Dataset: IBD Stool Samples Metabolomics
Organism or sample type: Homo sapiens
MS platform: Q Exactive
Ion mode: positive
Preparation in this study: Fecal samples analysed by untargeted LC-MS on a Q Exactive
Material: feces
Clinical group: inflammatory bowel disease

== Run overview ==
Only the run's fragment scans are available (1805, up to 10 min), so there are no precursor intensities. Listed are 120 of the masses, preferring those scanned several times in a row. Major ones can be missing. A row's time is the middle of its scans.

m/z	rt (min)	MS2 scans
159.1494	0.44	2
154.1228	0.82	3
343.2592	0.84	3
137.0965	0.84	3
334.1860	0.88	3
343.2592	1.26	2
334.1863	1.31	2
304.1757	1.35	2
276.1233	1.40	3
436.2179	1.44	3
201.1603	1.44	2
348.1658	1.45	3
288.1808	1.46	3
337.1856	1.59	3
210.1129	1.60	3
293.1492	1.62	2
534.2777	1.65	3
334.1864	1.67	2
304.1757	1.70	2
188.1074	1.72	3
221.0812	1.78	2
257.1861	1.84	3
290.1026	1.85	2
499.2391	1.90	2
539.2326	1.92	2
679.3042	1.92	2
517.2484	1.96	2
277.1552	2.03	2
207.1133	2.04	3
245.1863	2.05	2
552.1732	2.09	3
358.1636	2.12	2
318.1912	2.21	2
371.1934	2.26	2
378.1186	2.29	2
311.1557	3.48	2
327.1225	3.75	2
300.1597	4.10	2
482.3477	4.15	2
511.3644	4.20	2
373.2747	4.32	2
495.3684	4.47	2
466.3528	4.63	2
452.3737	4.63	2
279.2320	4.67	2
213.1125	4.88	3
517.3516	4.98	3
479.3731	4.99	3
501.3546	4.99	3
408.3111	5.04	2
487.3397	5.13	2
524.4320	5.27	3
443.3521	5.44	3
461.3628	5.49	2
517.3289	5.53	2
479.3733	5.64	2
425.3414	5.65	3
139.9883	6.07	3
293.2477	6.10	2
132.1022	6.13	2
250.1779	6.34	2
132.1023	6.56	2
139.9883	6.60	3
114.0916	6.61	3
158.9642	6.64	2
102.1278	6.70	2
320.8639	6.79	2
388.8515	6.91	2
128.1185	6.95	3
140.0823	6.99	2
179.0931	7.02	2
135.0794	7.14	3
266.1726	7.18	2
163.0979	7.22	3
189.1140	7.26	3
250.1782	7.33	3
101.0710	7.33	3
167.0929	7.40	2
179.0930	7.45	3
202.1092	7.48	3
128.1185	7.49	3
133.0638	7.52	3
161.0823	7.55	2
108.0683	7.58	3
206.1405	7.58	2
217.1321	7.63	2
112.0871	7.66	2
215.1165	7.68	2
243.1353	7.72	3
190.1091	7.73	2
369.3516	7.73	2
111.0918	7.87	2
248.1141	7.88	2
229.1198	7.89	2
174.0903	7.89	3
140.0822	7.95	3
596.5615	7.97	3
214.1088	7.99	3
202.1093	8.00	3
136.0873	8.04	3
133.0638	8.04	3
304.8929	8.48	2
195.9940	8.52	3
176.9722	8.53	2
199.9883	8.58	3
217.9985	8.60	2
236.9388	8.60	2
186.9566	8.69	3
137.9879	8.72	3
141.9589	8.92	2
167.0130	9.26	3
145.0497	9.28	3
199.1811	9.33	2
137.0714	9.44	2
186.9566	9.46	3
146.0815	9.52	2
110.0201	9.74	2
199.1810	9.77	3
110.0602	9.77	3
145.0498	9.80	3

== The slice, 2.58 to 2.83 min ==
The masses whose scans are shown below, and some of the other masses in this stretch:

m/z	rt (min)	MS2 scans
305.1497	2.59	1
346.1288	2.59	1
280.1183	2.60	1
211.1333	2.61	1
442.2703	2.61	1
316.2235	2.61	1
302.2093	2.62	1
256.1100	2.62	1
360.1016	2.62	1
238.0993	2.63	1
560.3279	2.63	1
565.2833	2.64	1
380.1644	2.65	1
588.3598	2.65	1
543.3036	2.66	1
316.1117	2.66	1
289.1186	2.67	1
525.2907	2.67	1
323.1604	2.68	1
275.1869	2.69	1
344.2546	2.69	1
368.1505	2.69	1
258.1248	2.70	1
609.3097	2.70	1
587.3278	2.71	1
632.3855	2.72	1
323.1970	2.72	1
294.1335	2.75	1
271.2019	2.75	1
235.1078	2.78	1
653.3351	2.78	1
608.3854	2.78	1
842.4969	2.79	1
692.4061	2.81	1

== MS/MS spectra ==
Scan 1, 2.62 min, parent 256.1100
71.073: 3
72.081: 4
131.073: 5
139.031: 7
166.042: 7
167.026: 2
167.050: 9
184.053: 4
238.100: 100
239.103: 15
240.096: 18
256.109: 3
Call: Fragment formulas: 238.100 C13H17ClNO+, 166.042 C9H9ClN+. Radafaxine, C13H18ClNO2, [M+H]+, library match (level 2). SMILES CC1NC(C)(C)COC1(O)c1cccc(Cl)c1 The spectrum does not separate it from hydroxybupropion (CC(NC(C)(C)CO)C(=O)c1cccc(Cl)c1).

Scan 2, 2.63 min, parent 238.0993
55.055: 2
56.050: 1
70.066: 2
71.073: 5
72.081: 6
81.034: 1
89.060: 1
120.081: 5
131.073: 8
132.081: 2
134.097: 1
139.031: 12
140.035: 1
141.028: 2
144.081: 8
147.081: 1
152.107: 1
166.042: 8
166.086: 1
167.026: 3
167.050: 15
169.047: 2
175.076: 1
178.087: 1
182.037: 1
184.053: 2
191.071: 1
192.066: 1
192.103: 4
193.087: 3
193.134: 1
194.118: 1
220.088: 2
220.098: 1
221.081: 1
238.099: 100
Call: Appears at about the same time as scan 1, and together they fit one molecule, C13H18ClNO2, as [M+H]+ there and [M+H-H2O]+ here. That would make the ion C13H17ClNO+.

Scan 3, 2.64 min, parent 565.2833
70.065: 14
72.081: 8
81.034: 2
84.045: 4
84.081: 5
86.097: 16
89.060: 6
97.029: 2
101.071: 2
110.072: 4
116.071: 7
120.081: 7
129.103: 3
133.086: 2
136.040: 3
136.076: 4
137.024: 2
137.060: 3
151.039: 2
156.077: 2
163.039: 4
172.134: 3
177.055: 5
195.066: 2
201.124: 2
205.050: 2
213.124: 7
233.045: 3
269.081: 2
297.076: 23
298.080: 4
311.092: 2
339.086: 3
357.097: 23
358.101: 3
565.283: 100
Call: Small ions: 120.081 C8H10N+, 116.071 C5H10NO2+, 86.097 C5H12N+, 72.081 C4H10N+, 70.065 C4H8N+. Often a marker: 120.081 (phenylalanine immonium), 86.097 (leucine or isoleucine immonium), 70.065 (proline immonium); isomers are possible.

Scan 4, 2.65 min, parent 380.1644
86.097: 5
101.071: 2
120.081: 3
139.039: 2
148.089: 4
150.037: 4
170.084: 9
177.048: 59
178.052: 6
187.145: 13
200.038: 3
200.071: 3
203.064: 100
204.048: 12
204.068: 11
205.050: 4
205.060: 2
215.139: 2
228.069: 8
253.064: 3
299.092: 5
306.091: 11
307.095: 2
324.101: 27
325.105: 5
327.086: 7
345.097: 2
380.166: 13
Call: Candidate ion formulas, none certain: C18H26N3O4S+ 0.62. The first would be C18H25N3O4S as [M+H]+. Assuming C18H26N3O4S+: peaks explained: 324.101 C14H18N3O4S+, 306.091 C14H16N3O3S+, 204.048 C11H10NOS+, 203.064 C11H11N2S+, 187.145 C9H19N2O2+, 177.048 C9H9N2S+. Mass differences fit C4H8 to 324.101.

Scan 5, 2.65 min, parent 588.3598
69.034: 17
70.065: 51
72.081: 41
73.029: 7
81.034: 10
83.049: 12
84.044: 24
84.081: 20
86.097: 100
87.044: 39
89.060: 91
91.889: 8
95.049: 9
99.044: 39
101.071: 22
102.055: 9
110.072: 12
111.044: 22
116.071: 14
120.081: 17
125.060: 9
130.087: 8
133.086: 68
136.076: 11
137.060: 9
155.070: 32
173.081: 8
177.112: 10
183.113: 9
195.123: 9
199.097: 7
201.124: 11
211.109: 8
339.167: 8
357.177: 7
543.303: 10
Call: Mass differences fit C2H7N to 543.303. Small ions: 133.086 C6H13O3+, 89.060 C4H9O2+, 86.097 C5H12N+, 72.081 C4H10N+, 70.065 C4H8N+. Often a marker: 133.086 (polyethylene glycol unit), 89.060 (polyethylene glycol unit), 86.097 (leucine or isoleucine immonium); isomers are possible.

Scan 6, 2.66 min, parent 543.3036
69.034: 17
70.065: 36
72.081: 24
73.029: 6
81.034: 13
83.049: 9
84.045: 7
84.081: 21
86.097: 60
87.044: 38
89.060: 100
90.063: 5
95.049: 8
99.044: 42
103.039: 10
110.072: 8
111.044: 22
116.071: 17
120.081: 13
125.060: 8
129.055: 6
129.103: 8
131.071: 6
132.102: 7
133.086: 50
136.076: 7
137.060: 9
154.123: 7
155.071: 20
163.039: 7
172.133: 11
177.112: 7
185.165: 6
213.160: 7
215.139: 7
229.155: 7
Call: Candidate ion formulas, none certain: C25H43N4O9+ 0.12. Small ions: 133.086 C6H13O3+, 99.044 C5H7O2+, 89.060 C4H9O2+, 87.044 C4H7O2+, 86.097 C5H12N+. Often a marker: 133.086 (polyethylene glycol unit), 89.060 (polyethylene glycol unit), 86.097 (leucine or isoleucine immonium); isomers are possible.

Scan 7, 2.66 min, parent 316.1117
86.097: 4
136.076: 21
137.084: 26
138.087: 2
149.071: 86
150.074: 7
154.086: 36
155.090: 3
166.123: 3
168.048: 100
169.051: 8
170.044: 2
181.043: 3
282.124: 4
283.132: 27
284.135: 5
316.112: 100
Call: Fragments: 168.048 C8H10NOS+, 149.071 C8H9N2O+. Neutral formula C16H17N3O2S ([M+H]+); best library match Omeprazole 4-desmethylthioether, SMILES n1c(SCc2[nH]cc(C)c(=O)c2C)[nH]c2ccc(OC)cc12. A positional isomer or stereoisomer could give the same spectrum. Compound class: Organoheterocyclic compounds > Benzimidazoles.

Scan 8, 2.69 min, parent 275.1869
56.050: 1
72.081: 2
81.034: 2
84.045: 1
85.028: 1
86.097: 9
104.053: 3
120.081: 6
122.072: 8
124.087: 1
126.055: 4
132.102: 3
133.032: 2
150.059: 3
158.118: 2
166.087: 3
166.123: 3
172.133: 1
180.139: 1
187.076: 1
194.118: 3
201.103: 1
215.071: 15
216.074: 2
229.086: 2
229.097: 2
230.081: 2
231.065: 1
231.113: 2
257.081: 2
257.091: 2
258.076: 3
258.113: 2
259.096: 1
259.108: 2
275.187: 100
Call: Small ions: 166.123 C10H16NO+, 122.072 C6H8N3+, 120.081 C8H10N+, 86.097 C5H12N+, 72.081 C4H10N+. Often a marker: 120.081 (phenylalanine immonium), 86.097 (leucine or isoleucine immonium); isomers are possible.

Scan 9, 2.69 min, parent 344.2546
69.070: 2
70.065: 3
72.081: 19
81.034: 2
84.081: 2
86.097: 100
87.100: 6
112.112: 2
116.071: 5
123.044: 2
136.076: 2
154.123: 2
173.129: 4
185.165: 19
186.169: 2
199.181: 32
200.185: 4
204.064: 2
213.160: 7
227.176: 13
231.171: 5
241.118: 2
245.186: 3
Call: Likely formula C17H33N3O4 ([M+H]+, ion C17H34N3O4+). (p = 0.93) Likely class: Polypeptides.

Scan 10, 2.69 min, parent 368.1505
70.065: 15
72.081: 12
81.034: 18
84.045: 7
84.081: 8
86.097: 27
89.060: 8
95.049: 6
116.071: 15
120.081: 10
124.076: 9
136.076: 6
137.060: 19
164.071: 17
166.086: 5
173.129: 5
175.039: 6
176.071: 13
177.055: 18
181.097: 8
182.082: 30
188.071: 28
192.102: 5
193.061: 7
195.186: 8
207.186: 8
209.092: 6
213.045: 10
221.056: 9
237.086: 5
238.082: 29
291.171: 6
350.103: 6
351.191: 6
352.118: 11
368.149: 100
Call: Best ion formula, uncertain: C21H22NO5+. A better scan would help confirm this. (p = 0.52)

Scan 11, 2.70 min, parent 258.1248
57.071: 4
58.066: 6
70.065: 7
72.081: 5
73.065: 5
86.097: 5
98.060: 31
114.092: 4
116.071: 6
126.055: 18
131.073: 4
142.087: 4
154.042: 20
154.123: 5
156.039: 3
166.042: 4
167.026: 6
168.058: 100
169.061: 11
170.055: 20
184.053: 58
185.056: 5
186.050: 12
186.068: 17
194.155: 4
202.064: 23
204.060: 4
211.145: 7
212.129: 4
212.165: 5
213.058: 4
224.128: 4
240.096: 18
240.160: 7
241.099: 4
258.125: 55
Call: Mass differences fit C4H8 to 202.064. Small ions: 126.055 C6H8NO2+, 116.071 C5H10NO2+, 98.060 C5H8NO+, 70.065 C4H8N+, 58.066 C3H8N+.

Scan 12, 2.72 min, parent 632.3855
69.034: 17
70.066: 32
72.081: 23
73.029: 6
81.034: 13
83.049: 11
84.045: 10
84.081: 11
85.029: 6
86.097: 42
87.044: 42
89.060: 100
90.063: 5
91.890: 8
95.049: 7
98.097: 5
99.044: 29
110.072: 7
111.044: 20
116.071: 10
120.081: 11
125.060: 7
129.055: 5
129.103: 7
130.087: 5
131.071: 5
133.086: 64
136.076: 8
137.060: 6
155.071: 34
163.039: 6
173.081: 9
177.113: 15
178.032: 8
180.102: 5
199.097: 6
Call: Best ion formula, uncertain: C28H58NO14+. The call may need more than this one scan. (p = 0.63)

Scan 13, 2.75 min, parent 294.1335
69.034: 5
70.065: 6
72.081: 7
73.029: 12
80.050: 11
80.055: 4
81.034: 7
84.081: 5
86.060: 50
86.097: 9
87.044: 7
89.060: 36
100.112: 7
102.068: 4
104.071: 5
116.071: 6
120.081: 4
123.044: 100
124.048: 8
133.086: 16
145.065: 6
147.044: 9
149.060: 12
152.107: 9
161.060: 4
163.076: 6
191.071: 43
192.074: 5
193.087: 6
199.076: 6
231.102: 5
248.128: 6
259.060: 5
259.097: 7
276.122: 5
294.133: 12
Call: Likely formula C15H19NO5 ([M+H]+, ion C15H20NO5+). (p = 0.89)

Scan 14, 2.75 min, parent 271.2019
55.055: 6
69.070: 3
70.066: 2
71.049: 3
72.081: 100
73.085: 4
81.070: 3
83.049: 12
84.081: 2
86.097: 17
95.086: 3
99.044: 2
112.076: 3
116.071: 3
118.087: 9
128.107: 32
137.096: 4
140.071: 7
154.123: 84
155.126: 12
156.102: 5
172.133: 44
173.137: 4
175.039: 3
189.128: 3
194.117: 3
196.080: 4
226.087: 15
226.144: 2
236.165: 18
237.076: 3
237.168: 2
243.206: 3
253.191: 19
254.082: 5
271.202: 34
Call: Fragment formulas: 154.123 C9H16NO+, 72.081 C4H10N+. Likely formula C14H26N2O3 ([M+H]+, ion C14H27N2O3+). (p = 0.95). Likely class: Carboxylic acids and derivatives.
Chance of each structure for C14H26N2O3 [M+H]+: CC(C)C(N)C(=O)NCC1(CC(=O)O)CCCCC1 30% | other 70%

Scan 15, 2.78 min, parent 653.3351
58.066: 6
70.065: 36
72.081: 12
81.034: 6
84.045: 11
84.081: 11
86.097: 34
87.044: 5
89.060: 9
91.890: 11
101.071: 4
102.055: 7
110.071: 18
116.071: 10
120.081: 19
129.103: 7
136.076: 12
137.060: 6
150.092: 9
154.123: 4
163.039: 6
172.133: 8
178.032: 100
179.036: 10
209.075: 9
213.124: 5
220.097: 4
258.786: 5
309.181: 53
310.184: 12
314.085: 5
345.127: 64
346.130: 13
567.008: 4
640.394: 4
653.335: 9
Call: Small ions: 120.081 C8H10N+, 110.071 C5H8N3+, 86.097 C5H12N+, 72.081 C4H10N+, 70.065 C4H8N+. Often a marker: 120.081 (phenylalanine immonium), 110.071 (histidine immonium), 86.097 (leucine or isoleucine immonium); isomers are possible.

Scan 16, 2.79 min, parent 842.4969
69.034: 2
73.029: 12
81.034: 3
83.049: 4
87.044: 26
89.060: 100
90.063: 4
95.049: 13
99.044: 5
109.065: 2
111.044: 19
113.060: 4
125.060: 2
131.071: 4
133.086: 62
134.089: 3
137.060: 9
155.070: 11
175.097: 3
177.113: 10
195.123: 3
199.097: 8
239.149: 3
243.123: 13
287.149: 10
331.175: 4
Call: Small ions: 133.086 C6H13O3+, 111.044 C6H7O2+, 95.049 C6H7O+, 89.060 C4H9O2+, 87.044 C4H7O2+. Often a marker: 133.086 (polyethylene glycol unit), 89.060 (polyethylene glycol unit); isomers are possible.

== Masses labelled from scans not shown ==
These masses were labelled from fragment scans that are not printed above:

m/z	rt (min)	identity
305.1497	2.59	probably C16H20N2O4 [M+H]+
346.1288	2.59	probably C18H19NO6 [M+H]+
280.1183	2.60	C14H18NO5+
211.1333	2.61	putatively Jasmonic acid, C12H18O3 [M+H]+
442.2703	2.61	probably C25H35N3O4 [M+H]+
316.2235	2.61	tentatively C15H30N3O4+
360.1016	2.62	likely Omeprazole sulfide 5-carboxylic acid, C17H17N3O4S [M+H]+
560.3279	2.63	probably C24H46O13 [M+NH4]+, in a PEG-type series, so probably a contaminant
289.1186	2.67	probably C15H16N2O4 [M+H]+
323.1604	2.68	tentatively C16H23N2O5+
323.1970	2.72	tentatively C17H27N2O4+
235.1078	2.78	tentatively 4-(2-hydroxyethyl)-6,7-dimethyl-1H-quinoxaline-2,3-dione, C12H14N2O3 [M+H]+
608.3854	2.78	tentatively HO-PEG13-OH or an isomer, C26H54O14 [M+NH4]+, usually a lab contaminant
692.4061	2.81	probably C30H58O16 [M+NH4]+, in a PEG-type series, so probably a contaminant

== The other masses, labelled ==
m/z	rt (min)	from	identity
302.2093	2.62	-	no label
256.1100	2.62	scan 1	putatively Radafaxine or an isomer, C13H18ClNO2 [M+H]+
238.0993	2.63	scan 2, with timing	probably [M+H-H2O]+ of the molecule that gives 256.1100 (putatively Radafaxine or an isomer)
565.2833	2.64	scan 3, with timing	probably [M+Na]+ of the molecule that gives 560.3279 (C24H46O13), in a PEG-type series, so probably a contaminant
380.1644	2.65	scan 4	no label
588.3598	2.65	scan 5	no label
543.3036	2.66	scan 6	no label
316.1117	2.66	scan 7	putatively Omeprazole 4-desmethylthioether, C16H17N3O2S [M+H]+
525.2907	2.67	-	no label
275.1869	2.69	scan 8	no label
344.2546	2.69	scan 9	probably C17H33N3O4 [M+H]+
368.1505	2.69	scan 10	tentatively C21H22NO5+
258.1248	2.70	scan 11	no label
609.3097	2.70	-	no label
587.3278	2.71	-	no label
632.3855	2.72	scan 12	tentatively C28H58NO14+
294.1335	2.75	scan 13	probably C15H19NO5 [M+H]+
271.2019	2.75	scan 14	probably C14H26N2O3 [M+H]+
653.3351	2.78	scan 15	no label
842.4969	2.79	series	probably an ethoxylated polymer, in a series 44.026 Da apart in neutral mass

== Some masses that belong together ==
- At 2.62 min, 2 masses probably come from one molecule, putatively Radafaxine or an isomer (C13H18ClNO2): 256.1100 [M+H]+ and 238.0993 [M+H-H2O]+.
- At 2.63 min, 2 masses probably come from one molecule, C24H46O13, in a PEG-type series, so probably a contaminant: 560.3279 [M+NH4]+ and 565.2833 [M+Na]+.